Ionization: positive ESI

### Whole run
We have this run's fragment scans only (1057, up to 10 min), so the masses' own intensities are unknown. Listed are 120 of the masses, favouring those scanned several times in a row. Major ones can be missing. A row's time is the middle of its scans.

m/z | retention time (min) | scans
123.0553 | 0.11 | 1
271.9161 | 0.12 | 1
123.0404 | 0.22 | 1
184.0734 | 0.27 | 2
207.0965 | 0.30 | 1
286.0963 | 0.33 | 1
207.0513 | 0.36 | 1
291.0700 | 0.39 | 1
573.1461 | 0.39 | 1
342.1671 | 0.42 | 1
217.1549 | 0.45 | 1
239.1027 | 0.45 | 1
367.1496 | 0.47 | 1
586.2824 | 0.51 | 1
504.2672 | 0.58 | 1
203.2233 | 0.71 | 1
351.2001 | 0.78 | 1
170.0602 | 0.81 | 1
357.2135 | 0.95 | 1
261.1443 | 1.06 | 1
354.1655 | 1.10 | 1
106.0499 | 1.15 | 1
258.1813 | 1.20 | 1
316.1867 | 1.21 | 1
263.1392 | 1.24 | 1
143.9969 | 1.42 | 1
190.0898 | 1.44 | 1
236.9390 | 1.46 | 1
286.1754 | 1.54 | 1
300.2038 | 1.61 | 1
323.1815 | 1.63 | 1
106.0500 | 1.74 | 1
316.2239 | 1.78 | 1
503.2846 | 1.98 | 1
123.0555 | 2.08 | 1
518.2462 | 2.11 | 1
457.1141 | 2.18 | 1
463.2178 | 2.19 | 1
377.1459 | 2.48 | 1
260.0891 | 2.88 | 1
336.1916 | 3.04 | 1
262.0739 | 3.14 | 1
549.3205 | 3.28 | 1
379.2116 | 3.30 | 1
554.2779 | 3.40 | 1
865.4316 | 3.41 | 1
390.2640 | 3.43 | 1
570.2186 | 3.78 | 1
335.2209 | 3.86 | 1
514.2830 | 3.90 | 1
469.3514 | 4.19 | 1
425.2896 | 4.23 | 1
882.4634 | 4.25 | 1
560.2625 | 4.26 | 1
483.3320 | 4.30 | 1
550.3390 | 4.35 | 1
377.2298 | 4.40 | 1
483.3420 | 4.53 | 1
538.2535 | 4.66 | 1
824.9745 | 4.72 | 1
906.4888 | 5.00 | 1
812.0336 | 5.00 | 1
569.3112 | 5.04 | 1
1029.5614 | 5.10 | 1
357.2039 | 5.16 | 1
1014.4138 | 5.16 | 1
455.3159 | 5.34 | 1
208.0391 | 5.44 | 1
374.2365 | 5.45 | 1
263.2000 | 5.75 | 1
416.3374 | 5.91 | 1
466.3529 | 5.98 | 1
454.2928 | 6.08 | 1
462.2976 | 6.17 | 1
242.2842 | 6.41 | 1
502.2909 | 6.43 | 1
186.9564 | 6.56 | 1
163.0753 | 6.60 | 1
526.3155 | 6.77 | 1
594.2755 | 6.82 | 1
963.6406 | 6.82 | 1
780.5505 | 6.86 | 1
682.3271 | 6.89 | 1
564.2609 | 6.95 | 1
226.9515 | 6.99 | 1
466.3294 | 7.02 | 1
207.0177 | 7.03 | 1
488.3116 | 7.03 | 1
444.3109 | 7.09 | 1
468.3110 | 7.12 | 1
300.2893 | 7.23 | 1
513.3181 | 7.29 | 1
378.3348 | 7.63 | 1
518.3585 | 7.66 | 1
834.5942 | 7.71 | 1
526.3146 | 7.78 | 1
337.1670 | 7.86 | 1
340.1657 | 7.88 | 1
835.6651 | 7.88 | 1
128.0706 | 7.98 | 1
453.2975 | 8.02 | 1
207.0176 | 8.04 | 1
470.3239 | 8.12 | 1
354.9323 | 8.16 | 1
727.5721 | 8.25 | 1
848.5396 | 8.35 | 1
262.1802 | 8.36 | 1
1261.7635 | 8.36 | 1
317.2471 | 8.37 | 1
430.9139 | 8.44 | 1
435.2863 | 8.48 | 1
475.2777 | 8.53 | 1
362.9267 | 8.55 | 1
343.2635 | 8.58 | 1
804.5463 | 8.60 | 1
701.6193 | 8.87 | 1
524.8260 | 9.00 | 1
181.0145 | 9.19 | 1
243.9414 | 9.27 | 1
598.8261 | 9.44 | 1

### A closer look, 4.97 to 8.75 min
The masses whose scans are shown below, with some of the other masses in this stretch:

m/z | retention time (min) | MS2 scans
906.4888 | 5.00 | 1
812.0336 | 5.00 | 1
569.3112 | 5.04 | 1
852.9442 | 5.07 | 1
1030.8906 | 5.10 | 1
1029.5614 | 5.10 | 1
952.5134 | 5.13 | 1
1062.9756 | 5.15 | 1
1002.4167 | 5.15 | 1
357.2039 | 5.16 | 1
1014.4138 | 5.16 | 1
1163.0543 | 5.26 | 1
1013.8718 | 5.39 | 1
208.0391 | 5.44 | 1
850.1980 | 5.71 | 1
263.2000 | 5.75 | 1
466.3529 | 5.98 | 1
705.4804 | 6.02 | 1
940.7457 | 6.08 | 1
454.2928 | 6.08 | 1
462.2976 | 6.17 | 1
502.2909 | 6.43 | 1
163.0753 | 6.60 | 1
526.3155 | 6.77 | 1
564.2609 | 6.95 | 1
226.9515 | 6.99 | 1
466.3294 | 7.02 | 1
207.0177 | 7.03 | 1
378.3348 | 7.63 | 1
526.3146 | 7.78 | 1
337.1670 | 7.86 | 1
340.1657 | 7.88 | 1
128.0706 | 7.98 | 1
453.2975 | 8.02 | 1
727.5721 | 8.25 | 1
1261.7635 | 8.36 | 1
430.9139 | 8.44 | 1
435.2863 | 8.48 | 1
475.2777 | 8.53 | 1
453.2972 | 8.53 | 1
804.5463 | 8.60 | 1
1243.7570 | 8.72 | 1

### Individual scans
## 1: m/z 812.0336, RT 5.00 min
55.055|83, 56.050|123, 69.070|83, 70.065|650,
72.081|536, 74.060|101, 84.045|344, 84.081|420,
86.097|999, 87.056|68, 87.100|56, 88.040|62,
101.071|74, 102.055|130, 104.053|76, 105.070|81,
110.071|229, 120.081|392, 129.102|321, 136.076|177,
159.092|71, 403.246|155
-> Small ions: 159.092 C10H11N2+, 136.076 C8H10NO+, 129.102 C6H13N2O+, 120.081 C8H10N+, 110.071 C5H8N3+, 105.070 C8H9+, 102.055 C4H8NO2+, 101.071 C4H9N2O+, 88.040 C3H6NO2+, 87.056 C3H7N2O+, 86.097 C5H12N+, 84.081 C5H10N+, 84.045 C4H6NO+, 74.060 C3H8NO+, 72.081 C4H10N+, 70.065 C4H8N+, 69.070 C5H9+, 56.050 C3H6N+, 55.055 C4H7+. No confident formula. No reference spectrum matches.

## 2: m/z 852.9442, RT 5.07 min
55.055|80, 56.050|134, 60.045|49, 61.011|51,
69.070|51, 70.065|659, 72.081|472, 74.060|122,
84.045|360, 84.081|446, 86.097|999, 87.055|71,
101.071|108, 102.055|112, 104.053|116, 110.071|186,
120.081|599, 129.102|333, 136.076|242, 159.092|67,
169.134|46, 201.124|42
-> Small ions: 159.092 C10H11N2+, 136.076 C8H10NO+, 129.102 C6H13N2O+, 120.081 C8H10N+, 110.071 C5H8N3+, 102.055 C4H8NO2+, 101.071 C4H9N2O+, 87.055 C3H7N2O+, 86.097 C5H12N+, 84.081 C5H10N+, 84.045 C4H6NO+, 74.060 C3H8NO+, 72.081 C4H10N+, 70.065 C4H8N+, 69.070 C5H9+, 56.050 C3H6N+, 55.055 C4H7+. No confident formula. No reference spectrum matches.

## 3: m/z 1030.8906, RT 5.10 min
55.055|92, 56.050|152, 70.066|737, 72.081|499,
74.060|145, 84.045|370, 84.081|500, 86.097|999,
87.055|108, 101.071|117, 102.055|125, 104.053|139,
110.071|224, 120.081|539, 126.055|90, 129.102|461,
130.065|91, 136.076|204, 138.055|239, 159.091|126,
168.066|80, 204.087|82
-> Small ions: 168.066 C8H10NO3+, 159.091 C10H11N2+, 138.055 C7H8NO2+, 136.076 C8H10NO+, 130.065 C9H8N+, 129.102 C6H13N2O+, 126.055 C6H8NO2+, 120.081 C8H10N+, 110.071 C5H8N3+, 102.055 C4H8NO2+, 101.071 C4H9N2O+, 87.055 C3H7N2O+, 86.097 C5H12N+, 84.081 C5H10N+, 84.045 C4H6NO+, 74.060 C3H8NO+, 72.081 C4H10N+, 70.066 C4H8N+, 56.050 C3H6N+, 55.055 C4H7+. No confident formula. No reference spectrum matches.

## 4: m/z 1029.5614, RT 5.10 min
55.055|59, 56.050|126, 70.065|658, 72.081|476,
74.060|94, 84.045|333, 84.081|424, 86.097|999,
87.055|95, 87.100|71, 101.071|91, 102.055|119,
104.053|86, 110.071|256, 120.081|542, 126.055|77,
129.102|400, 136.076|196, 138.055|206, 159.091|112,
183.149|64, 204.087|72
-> Small ions: 159.091 C10H11N2+, 138.055 C7H8NO2+, 136.076 C8H10NO+, 129.102 C6H13N2O+, 126.055 C6H8NO2+, 120.081 C8H10N+, 110.071 C5H8N3+, 102.055 C4H8NO2+, 101.071 C4H9N2O+, 87.055 C3H7N2O+, 86.097 C5H12N+, 84.081 C5H10N+, 84.045 C4H6NO+, 74.060 C3H8NO+, 72.081 C4H10N+, 70.065 C4H8N+, 56.050 C3H6N+, 55.055 C4H7+. No confident formula. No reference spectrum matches.

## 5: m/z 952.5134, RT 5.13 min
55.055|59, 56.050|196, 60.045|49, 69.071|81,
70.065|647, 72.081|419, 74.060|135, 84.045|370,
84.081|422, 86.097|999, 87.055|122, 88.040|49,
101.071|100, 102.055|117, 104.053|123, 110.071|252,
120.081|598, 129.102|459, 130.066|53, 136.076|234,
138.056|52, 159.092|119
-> Small ions: 159.092 C10H11N2+, 138.056 C7H8NO2+, 136.076 C8H10NO+, 129.102 C6H13N2O+, 120.081 C8H10N+, 110.071 C5H8N3+, 102.055 C4H8NO2+, 101.071 C4H9N2O+, 87.055 C3H7N2O+, 86.097 C5H12N+, 84.081 C5H10N+, 84.045 C4H6NO+, 74.060 C3H8NO+, 72.081 C4H10N+, 70.065 C4H8N+, 69.071 C5H9+, 56.050 C3H6N+, 55.055 C4H7+. No confident formula. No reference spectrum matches.

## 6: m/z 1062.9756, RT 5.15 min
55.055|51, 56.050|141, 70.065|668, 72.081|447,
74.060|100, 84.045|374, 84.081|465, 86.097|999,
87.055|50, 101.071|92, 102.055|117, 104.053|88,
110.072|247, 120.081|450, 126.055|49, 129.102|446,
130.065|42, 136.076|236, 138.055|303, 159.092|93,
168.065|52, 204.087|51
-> Small ions: 159.092 C10H11N2+, 138.055 C7H8NO2+, 129.102 C6H13N2O+, 120.081 C8H10N+, 110.072 C5H8N3+, 102.055 C4H8NO2+, 101.071 C4H9N2O+, 87.055 C3H7N2O+, 86.097 C5H12N+, 84.081 C5H10N+, 84.045 C4H6NO+, 74.060 C3H8NO+, 72.081 C4H10N+, 70.065 C4H8N+, 56.050 C3H6N+, 55.055 C4H7+. No confident formula. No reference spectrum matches.

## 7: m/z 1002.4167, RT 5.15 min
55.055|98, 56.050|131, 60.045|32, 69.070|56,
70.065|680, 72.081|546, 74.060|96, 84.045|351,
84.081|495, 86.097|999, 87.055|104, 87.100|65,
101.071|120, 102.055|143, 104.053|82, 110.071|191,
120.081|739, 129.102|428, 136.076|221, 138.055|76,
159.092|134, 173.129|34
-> Small ions: 159.092 C10H11N2+, 138.055 C7H8NO2+, 136.076 C8H10NO+, 129.102 C6H13N2O+, 120.081 C8H10N+, 110.071 C5H8N3+, 102.055 C4H8NO2+, 101.071 C4H9N2O+, 87.055 C3H7N2O+, 86.097 C5H12N+, 84.081 C5H10N+, 84.045 C4H6NO+, 74.060 C3H8NO+, 72.081 C4H10N+, 70.065 C4H8N+, 69.070 C5H9+, 56.050 C3H6N+, 55.055 C4H7+. No confident formula. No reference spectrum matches.

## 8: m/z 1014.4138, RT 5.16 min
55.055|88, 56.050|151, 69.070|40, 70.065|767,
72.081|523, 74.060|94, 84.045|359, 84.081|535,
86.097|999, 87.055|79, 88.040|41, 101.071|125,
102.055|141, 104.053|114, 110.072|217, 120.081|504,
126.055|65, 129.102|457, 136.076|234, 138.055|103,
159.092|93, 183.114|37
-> Best ion formula, uncertain: C43H65N11NaO12S2+. Estimated probability 0.58.
Candidates for C43H65N11O12S2 [M+Na]+, with the chance of each: Demoxytocin, CCC(C)C1NC(=O)C(Cc2ccc(O)cc2)NC(=O)CCSSCC(C(=O)N2CCCC2C(=O)NC(CC(C)C)C(=O)NCC(N)=O)NC(=O)C(CC(N)=O)NC(=O)C(CCC(N)=O)NC1=O 0.27 | not listed 0.73
Peak formulas, by exact mass: 55.055 C4H7+ | 56.050 C3H6N+ | 69.070 C5H9+ | 70.065 C4H8N+ | 72.081 C4H10N+ | 74.060 C3H8NO+ | 84.045 C4H6NO+ | 84.081 C5H10N+ | 86.097 C5H12N+ | 87.055 C3H7N2O+ | 88.040 C3H6NO2+ | 101.071 C4H9N2O+ | 102.055 C4H8NO2+ | 104.053 C4H10NS+ | 110.072 C5H8N3+ | 120.081 C8H10N+ | 126.055 C6H8NO2+ | 129.102 C6H13N2O+ | 136.076 C8H10NO+ | 138.055 C7H8NO2+ | 159.092 C10H11N2+

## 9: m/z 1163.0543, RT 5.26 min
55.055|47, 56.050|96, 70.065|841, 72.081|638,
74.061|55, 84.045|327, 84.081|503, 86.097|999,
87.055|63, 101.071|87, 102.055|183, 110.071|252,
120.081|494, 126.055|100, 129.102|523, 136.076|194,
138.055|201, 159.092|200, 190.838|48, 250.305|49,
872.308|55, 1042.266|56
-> Small ions: 159.092 C10H11N2+, 138.055 C7H8NO2+, 136.076 C8H10NO+, 129.102 C6H13N2O+, 126.055 C6H8NO2+, 120.081 C8H10N+, 110.071 C5H8N3+, 102.055 C4H8NO2+, 101.071 C4H9N2O+, 87.055 C3H7N2O+, 86.097 C5H12N+, 84.081 C5H10N+, 84.045 C4H6NO+, 74.061 C3H8NO+, 72.081 C4H10N+, 70.065 C4H8N+, 56.050 C3H6N+. No confident formula. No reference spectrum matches.

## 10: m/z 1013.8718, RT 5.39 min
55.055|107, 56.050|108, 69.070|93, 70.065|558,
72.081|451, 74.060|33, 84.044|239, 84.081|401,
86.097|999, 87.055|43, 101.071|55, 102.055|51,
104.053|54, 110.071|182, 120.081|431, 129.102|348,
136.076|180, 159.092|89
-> Small ions: 159.092 C10H11N2+, 136.076 C8H10NO+, 129.102 C6H13N2O+, 120.081 C8H10N+, 110.071 C5H8N3+, 102.055 C4H8NO2+, 101.071 C4H9N2O+, 86.097 C5H12N+, 84.081 C5H10N+, 84.044 C4H6NO+, 72.081 C4H10N+, 70.065 C4H8N+, 69.070 C5H9+, 56.050 C3H6N+, 55.055 C4H7+. No confident formula. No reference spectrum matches.

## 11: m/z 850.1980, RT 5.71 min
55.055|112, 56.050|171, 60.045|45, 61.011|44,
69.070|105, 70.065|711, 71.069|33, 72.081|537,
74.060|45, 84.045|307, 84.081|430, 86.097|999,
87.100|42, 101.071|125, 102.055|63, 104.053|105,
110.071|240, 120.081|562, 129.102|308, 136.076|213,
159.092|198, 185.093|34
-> Small ions: 159.092 C10H11N2+, 136.076 C8H10NO+, 129.102 C6H13N2O+, 120.081 C8H10N+, 110.071 C5H8N3+, 102.055 C4H8NO2+, 101.071 C4H9N2O+, 86.097 C5H12N+, 84.081 C5H10N+, 84.045 C4H6NO+, 72.081 C4H10N+, 70.065 C4H8N+, 69.070 C5H9+, 56.050 C3H6N+, 55.055 C4H7+. No confident formula. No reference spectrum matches.

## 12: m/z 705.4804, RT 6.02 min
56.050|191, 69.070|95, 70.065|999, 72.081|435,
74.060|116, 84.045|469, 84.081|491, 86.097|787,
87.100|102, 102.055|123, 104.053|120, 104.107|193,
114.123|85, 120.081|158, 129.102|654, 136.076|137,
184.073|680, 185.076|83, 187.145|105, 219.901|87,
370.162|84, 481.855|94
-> Small ions: 136.076 C8H10NO+, 129.102 C6H13N2O+, 120.081 C8H10N+, 104.107 C5H14NO+, 102.055 C4H8NO2+, 86.097 C5H12N+, 84.081 C5H10N+, 84.045 C4H6NO+, 74.060 C3H8NO+, 72.081 C4H10N+, 70.065 C4H8N+, 69.070 C5H9+, 56.050 C3H6N+. No confident formula. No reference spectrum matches.

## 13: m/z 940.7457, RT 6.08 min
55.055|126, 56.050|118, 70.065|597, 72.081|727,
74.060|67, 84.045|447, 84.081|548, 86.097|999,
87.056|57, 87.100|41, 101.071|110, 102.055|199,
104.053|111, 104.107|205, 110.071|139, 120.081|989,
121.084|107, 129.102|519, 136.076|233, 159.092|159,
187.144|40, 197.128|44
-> Small ions: 159.092 C10H11N2+, 120.081 C8H10N+, 110.071 C5H8N3+, 104.107 C5H14NO+, 102.055 C4H8NO2+, 101.071 C4H9N2O+, 87.056 C3H7N2O+, 86.097 C5H12N+, 84.081 C5H10N+, 84.045 C4H6NO+, 74.060 C3H8NO+, 72.081 C4H10N+, 70.065 C4H8N+, 56.050 C3H6N+, 55.055 C4H7+. No confident formula. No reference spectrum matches.

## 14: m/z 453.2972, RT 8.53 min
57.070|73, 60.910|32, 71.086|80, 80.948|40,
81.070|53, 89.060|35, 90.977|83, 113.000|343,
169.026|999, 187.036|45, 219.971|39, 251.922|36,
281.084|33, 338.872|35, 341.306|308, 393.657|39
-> Tentatively CCCCCCCCCCCCCCCCCC(=O)OCC(O)COP(=O)(O)OC or a related isomer (C22H45O7P, [M+H]+). Estimated probability 0.63.
Peak formulas, by exact mass: 57.070 C4H9+ | 71.086 C5H11+ | 81.070 C6H9+ | 113.000 CH6O4P+ | 169.026 C4H10O5P+ | 187.036 C4H12O6P+ | 341.306 C21H41O3+

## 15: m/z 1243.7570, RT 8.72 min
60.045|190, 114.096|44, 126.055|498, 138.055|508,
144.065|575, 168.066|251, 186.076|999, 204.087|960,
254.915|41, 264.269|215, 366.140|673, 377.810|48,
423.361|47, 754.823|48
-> Tentatively iGb4Cer t18:0/16:1, CCCCCCC=CCCCCCCCC(=O)NC(COC1OC(CO)C(OC2OC(CO)C(O)C(OC3OC(CO)C(O)C(OC4OC(CO)C(O)C(O)C4NC(C)=O)C3O)C2O)C(O)C1O)C(O)C(O)CCCCCCCCCCCCCC or a related isomer (C60H110N2O24, [M+H]+). Estimated probability 0.52. Likely class: Sphingolipids.
Peak formulas, by exact mass: 60.045 C2H6NO+ | 126.055 C6H8NO2+ | 138.055 C7H8NO2+ | 144.065 C6H10NO3+ | 168.066 C8H10NO3+ | 186.076 C8H12NO4+ | 204.087 C8H14NO5+ | 264.269 C18H34N+ | 366.140 C14H24NO10+ | 423.361 C30H47O+

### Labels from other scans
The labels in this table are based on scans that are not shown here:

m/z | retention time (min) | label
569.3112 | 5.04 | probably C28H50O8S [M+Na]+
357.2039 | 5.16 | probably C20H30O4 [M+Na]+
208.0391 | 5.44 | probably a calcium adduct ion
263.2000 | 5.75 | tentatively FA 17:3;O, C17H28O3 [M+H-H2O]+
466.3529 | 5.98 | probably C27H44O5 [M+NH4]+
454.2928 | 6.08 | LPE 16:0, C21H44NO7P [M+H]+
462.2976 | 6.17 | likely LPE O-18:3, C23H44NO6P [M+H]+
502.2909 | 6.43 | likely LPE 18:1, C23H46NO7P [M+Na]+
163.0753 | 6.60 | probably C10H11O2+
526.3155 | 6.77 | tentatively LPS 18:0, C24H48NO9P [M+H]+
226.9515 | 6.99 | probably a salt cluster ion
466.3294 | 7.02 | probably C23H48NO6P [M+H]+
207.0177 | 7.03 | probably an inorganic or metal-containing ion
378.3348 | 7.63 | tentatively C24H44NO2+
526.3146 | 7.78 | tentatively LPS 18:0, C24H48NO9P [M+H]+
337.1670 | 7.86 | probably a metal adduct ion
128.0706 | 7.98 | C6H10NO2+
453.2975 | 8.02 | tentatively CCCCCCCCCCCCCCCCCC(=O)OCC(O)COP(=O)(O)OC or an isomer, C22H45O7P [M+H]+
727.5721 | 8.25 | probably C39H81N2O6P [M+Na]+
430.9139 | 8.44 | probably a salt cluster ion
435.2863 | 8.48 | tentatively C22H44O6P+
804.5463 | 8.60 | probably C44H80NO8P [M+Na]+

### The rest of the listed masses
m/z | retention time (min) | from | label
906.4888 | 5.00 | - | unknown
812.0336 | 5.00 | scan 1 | unknown
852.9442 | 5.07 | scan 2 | unknown
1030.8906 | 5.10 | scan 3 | unknown
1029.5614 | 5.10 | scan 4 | unknown
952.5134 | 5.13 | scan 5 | unknown
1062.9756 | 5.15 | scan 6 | unknown
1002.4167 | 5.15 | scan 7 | unknown
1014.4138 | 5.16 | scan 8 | tentatively C43H65N11NaO12S2+
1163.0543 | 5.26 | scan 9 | unknown
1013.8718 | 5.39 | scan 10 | unknown
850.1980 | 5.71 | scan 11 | unknown
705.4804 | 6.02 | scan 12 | unknown
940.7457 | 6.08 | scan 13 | unknown
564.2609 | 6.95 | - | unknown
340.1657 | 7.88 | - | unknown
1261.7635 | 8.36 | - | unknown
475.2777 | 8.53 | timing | probably [M+Na]+ of the molecule that gives 453.2972 (tentatively CCCCCCCCCCCCCCCCCC(=O)OCC(O)COP(=O)(O)OC or an isomer)
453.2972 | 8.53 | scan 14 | tentatively CCCCCCCCCCCCCCCCCC(=O)OCC(O)COP(=O)(O)OC or an isomer, C22H45O7P [M+H]+
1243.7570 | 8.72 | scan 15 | tentatively iGb4Cer t18:0/16:1 or an isomer, C60H110N2O24 [M+H]+

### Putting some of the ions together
- At 8.53 min, 2 masses probably come from one molecule, tentatively CCCCCCCCCCCCCCCCCC(=O)OCC(O)COP(=O)(O)OC or an isomer (C22H45O7P): 453.2972 [M+H]+ and 475.2777 [M+Na]+.